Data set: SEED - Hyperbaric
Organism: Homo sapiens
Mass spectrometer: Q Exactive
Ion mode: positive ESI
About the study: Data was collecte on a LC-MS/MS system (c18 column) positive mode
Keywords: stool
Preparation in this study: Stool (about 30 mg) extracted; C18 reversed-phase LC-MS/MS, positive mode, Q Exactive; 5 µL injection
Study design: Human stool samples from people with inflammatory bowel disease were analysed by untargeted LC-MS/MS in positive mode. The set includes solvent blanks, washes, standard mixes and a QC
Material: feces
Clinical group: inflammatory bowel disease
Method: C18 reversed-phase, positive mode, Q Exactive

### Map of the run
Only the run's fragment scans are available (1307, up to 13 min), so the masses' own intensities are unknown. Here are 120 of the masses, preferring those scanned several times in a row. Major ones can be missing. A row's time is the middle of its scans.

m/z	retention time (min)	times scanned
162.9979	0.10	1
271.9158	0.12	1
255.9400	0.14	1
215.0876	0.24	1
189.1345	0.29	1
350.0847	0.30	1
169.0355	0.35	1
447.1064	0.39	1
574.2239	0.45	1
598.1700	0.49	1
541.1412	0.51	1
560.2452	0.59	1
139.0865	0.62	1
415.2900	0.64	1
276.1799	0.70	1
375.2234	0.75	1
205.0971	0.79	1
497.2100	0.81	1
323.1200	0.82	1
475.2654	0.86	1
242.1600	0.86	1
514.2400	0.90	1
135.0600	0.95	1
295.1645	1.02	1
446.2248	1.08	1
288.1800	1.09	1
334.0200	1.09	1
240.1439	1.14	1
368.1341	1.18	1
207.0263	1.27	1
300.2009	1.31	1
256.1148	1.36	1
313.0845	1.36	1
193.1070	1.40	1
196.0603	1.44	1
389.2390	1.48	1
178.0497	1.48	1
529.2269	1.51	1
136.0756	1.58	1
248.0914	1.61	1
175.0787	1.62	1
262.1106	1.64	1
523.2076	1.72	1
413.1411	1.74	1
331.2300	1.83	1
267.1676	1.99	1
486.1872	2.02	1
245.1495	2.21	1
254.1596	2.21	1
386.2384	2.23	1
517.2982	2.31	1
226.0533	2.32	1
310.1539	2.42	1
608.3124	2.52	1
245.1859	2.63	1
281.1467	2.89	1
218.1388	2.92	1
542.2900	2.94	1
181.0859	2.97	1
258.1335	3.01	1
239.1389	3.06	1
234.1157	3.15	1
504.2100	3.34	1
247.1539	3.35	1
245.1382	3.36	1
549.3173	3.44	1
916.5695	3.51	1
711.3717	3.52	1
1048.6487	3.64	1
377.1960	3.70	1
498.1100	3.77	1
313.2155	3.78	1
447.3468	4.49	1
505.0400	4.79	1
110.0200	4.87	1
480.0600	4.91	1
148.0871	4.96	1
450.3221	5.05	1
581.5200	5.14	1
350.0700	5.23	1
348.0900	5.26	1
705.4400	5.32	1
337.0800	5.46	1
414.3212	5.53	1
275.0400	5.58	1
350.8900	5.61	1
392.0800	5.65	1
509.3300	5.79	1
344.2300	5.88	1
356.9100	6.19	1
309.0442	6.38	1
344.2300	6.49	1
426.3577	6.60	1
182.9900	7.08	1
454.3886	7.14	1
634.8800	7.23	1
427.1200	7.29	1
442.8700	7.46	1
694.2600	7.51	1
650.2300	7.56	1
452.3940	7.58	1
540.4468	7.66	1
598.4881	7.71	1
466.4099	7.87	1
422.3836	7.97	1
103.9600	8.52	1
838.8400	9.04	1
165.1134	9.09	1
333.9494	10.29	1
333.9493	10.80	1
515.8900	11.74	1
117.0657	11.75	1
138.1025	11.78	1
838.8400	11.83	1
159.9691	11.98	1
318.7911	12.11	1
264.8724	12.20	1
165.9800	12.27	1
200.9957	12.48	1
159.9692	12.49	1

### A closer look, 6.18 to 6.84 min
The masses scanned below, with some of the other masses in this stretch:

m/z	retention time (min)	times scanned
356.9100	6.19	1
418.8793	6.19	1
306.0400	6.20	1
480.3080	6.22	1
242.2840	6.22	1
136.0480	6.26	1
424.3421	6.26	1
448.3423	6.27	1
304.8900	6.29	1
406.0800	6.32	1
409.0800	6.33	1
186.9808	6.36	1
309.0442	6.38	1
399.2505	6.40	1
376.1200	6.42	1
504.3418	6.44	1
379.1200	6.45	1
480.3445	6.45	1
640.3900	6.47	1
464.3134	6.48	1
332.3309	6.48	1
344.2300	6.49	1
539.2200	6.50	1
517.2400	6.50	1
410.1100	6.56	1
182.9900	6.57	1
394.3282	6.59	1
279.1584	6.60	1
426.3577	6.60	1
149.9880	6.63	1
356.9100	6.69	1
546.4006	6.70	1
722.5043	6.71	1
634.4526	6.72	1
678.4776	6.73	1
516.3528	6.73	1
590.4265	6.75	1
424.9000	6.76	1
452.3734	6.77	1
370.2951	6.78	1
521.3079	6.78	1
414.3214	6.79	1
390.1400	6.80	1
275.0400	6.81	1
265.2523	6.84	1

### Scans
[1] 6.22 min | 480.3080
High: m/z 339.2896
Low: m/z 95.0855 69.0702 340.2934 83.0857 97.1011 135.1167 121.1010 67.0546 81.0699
Fragments are those of a lysophosphatidylethanolamine. Mass fits LPE 18:1, C23H46NO7P, as [M+H]+.
Assigned peaks:
- m/z 67.0546 C5H7+
- m/z 69.0702 C5H9+
- m/z 81.0699 C6H9+
- m/z 83.0857 C6H11+
- m/z 95.0855 C7H11+
- m/z 97.1011 C7H13+
- m/z 121.1010 C9H13+
- m/z 135.1167 C10H15+
- m/z 339.2896 C21H39O3+

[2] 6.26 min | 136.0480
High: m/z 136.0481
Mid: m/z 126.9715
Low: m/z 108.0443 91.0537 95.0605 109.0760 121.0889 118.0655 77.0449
Not annotated.

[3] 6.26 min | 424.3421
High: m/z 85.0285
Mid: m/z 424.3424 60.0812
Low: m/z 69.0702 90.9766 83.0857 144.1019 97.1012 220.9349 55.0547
Ion formula C25H46NO4+; adduct and structure open. Class: Fatty Acyls.
Assigned peaks:
- m/z 60.0812 C3H10N+
- m/z 69.0702 C5H9+
- m/z 83.0857 C6H11+
- m/z 85.0285 C4H5O2+
- m/z 424.3424 C25H46NO4+ precursor

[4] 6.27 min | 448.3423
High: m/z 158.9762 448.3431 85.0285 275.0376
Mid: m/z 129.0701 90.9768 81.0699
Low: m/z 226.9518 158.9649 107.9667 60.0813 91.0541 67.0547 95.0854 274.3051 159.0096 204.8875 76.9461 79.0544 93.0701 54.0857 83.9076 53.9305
Tentative composition C27H46NO4+.

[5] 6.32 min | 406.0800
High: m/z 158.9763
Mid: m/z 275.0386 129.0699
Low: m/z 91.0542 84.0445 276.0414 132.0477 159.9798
Fragments with one fitting formula: 129.0699 C10H9+, 91.0542 C7H7+. Tentative formulas, best first: C15H22NO8P2+, score 0.31.

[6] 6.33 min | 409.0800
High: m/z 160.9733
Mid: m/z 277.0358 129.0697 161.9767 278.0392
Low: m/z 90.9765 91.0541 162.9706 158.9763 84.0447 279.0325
Fragments with one fitting formula: 129.0697 C10H9+, 91.0541 C7H7+, 84.0447 C4H6NO+.

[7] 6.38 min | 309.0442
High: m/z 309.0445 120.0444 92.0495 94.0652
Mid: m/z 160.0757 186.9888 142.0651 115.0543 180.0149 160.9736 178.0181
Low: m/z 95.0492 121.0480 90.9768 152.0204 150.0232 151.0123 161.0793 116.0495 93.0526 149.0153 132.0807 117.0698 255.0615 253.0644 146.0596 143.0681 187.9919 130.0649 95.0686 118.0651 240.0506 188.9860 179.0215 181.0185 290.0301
Fragments with one fitting formula: 117.0698 C9H9+, 116.0495 C8H6N+, 115.0543 C9H7+, 95.0492 C6H7O+, 94.0652 C6H8N+, 92.0495 C6H6N+.

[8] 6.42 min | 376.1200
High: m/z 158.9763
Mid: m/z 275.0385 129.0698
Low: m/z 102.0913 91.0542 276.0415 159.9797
Fragments with one fitting formula: 129.0698 C10H9+, 102.0913 C5H12NO+, 91.0542 C7H7+.

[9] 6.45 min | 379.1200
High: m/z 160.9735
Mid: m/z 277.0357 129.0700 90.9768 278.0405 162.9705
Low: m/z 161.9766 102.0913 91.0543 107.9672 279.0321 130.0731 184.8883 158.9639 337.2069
Fragments with one fitting formula: 129.0700 C10H9+, 102.0913 C5H12NO+, 91.0543 C7H7+.

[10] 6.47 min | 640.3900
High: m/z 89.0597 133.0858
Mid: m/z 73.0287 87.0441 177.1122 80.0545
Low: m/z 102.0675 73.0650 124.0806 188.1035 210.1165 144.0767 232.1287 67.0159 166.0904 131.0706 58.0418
Fragments with one fitting formula: 144.0767 C5H10N3O2+, 133.0858 C6H13O3+, 89.0597 C4H9O2+, 87.0441 C4H7O2+, 73.0650 C4H9O+, 73.0287 C3H5O2+. Possible markers: 133.0858 (polyethylene glycol unit), 89.0597 (polyethylene glycol unit).

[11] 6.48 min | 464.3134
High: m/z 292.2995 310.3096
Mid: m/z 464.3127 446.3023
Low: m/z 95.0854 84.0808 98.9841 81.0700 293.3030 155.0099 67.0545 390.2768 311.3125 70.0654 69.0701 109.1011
C23H47NO6P+; most likely C23H46NO6P as [M+H]+. No structure assigned.
Possible structures for C23H46NO6P [M+H]+ (probability):
- 13% CCCCCC=CCC=CCCCCCCCCNCCOP(=O)(O)OCC(O)CO (in silico)
- 87% other
Assigned peaks:
- m/z 67.0545 C5H7+
- m/z 69.0701 C5H9+
- m/z 70.0654 C4H8N+
- m/z 81.0700 C6H9+
- m/z 84.0808 C5H10N+
- m/z 95.0854 C7H11+
- m/z 98.9841 H4O4P+
- m/z 155.0099 C3H8O5P+
- m/z 292.2995 C20H38N+
- m/z 310.3096 C20H40NO+
- m/z 390.2768 C20H41NO4P+ loss of C3H6O2
- m/z 446.3023 C23H45NO5P+ loss of H2O
- m/z 464.3127 C23H47NO6P+ precursor

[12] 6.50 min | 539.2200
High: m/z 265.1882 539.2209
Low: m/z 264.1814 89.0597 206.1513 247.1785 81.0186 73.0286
Fragments with one fitting formula: 89.0597 C4H9O2+. Tentative formulas, best first: C20H35N4O13+, score 0.10.

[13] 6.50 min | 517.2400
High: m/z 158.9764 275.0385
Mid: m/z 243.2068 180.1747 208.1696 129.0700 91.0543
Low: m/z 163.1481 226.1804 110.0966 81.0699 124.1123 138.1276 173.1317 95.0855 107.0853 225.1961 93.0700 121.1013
Fragments with one fitting formula: 173.1317 C13H17+, 163.1481 C12H19+, 138.1276 C9H16N+, 129.0700 C10H9+, 124.1123 C8H14N+, 110.0966 C7H12N+, 95.0855 C7H11+, 91.0543 C7H7+, 81.0699 C6H9+. Possible markers: 91.0543 (benzyl or tropylium).

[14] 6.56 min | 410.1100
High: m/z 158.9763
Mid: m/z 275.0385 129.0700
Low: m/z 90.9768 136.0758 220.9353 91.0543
Fragments with one fitting formula: 136.0758 C8H10NO+, 129.0700 C10H9+.

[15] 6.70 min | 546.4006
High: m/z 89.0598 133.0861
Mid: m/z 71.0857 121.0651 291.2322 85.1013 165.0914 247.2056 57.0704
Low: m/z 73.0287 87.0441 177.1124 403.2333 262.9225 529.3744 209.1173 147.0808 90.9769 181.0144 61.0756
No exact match. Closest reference: Nonoxynol-9, CCCCCCCCCc1ccc(OCCOCCOCCOCCOCCOCCOCCOCCOCCO)cc1 ([M+NH4]+ 634.4525), shifted by -88.0524 (-C4H8O2). (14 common, 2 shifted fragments) Ion C29H56NO8+, neutral C29H52O8. Treat the relationship as a lead only.
Assigned peaks:
- m/z 57.0704 C4H9+
- m/z 71.0857 C5H11+
- m/z 85.1013 C6H13+
- m/z 87.0441 C4H7O2+
- m/z 121.0651 C8H9O+
- m/z 147.0808 C10H11O+
- m/z 165.0914 C10H13O2+
- m/z 209.1173 C12H17O3+
- m/z 247.2056 C17H27O+
- m/z 291.2322 C19H31O2+
- m/z 403.2333 C20H35O8+
- m/z 529.3744 C29H53O8+ loss of NH3

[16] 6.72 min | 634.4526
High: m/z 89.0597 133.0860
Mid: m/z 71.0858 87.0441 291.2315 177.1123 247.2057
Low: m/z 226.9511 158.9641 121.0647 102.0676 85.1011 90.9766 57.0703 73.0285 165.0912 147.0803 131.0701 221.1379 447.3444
Level 3: C33H60O10 | [M+NH4]+ | Nonoxynol-9 or isomer | C(COCCOCCOc1ccc(CCCCCCCCC)cc1)OCCOCCOCCOCCOCCOCCO.
Assigned peaks:
- m/z 57.0703 C4H9+
- m/z 71.0858 C5H11+
- m/z 85.1011 C6H13+
- m/z 87.0441 C4H7O2+
- m/z 89.0597 C4H9O2+
- m/z 121.0647 C8H9O+
- m/z 131.0701 C6H11O3+
- m/z 133.0860 C6H13O3+
- m/z 147.0803 C10H11O+
- m/z 165.0912 C10H13O2+
- m/z 177.1123 C8H17O4+
- m/z 221.1379 C10H21O5+
- m/z 247.2057 C17H27O+
- m/z 291.2315 C19H31O2+

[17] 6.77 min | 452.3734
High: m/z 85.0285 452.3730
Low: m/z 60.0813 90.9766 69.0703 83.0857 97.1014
Ion formula C27H50NO4+; adduct and structure open.
Assigned peaks:
- m/z 60.0813 C3H10N+
- m/z 69.0703 C5H9+
- m/z 85.0285 C4H5O2+
- m/z 452.3730 C27H50NO4+ precursor

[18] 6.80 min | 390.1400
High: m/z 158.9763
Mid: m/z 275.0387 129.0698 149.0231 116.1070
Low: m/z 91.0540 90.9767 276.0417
Fragments with one fitting formula: 129.0698 C10H9+, 116.1070 C6H14NO+, 91.0540 C7H7+.

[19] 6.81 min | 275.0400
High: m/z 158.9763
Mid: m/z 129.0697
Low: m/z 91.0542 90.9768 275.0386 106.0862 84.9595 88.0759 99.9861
Tentative composition C16H13Cl2+.
Assigned peaks:
- m/z 91.0542 C7H7+
- m/z 129.0697 C10H9+
- m/z 158.9763 C7H5Cl2+
- m/z 275.0386 C16H13Cl2+ precursor

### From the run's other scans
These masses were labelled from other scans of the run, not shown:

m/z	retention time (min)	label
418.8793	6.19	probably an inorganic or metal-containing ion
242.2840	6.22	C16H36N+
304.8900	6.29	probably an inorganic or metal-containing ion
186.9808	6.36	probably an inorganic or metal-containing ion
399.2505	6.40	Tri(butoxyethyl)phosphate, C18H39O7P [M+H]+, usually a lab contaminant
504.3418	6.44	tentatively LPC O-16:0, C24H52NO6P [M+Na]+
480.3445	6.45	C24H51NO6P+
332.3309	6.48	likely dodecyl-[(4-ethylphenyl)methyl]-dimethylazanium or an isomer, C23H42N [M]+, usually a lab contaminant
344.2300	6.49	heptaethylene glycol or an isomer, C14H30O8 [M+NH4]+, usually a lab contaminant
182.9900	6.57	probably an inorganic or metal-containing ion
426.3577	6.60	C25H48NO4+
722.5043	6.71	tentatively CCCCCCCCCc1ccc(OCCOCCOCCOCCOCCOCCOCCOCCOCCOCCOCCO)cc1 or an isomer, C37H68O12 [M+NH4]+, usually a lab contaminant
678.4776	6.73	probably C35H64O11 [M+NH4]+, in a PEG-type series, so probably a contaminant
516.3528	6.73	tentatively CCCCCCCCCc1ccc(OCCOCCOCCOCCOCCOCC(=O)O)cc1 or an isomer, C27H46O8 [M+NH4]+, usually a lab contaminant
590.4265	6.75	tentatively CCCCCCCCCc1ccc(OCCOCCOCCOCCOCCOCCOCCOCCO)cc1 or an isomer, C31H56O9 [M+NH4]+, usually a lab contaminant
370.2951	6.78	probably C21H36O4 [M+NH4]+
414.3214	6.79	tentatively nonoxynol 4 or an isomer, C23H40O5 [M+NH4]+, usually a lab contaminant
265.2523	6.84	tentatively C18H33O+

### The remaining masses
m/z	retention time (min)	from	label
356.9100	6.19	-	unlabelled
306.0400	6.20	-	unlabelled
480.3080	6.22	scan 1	LPE 18:1, C23H46NO7P [M+H]+
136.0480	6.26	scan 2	unlabelled
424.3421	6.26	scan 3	C25H46NO4+
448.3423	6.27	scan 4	tentatively C27H46NO4+
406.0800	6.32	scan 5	unlabelled
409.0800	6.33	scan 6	unlabelled
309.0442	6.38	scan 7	unlabelled
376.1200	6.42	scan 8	unlabelled
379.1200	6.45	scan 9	unlabelled
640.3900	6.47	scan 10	unlabelled
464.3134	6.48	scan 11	probably C23H46NO6P [M+H]+
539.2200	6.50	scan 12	unlabelled
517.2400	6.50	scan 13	unlabelled
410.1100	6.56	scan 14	unlabelled
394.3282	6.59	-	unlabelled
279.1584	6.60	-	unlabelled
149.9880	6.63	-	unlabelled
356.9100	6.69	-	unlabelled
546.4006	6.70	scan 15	probably C29H52O8 [M+NH4]+, in a PEG-type series, so probably a contaminant
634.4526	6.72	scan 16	tentatively Nonoxynol-9 or an isomer, C33H60O10 [M+NH4]+, usually a lab contaminant
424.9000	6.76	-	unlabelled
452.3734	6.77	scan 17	C27H50NO4+
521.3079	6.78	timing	probably [M+Na]+ of the molecule that gives 516.3528 (tentatively CCCCCCCCCc1ccc(OCCOCCOCCOCCOCCOCC(=O)O)cc1 or an isomer), usually a lab contaminant
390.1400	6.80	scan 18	unlabelled
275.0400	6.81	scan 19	tentatively C16H13Cl2+

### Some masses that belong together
- At 6.73 min, 2 masses probably come from one molecule, tentatively CCCCCCCCCc1ccc(OCCOCCOCCOCCOCCOCC(=O)O)cc1 or an isomer (C27H46O8), usually a lab contaminant: 516.3528 [M+NH4]+ and 521.3079 [M+Na]+.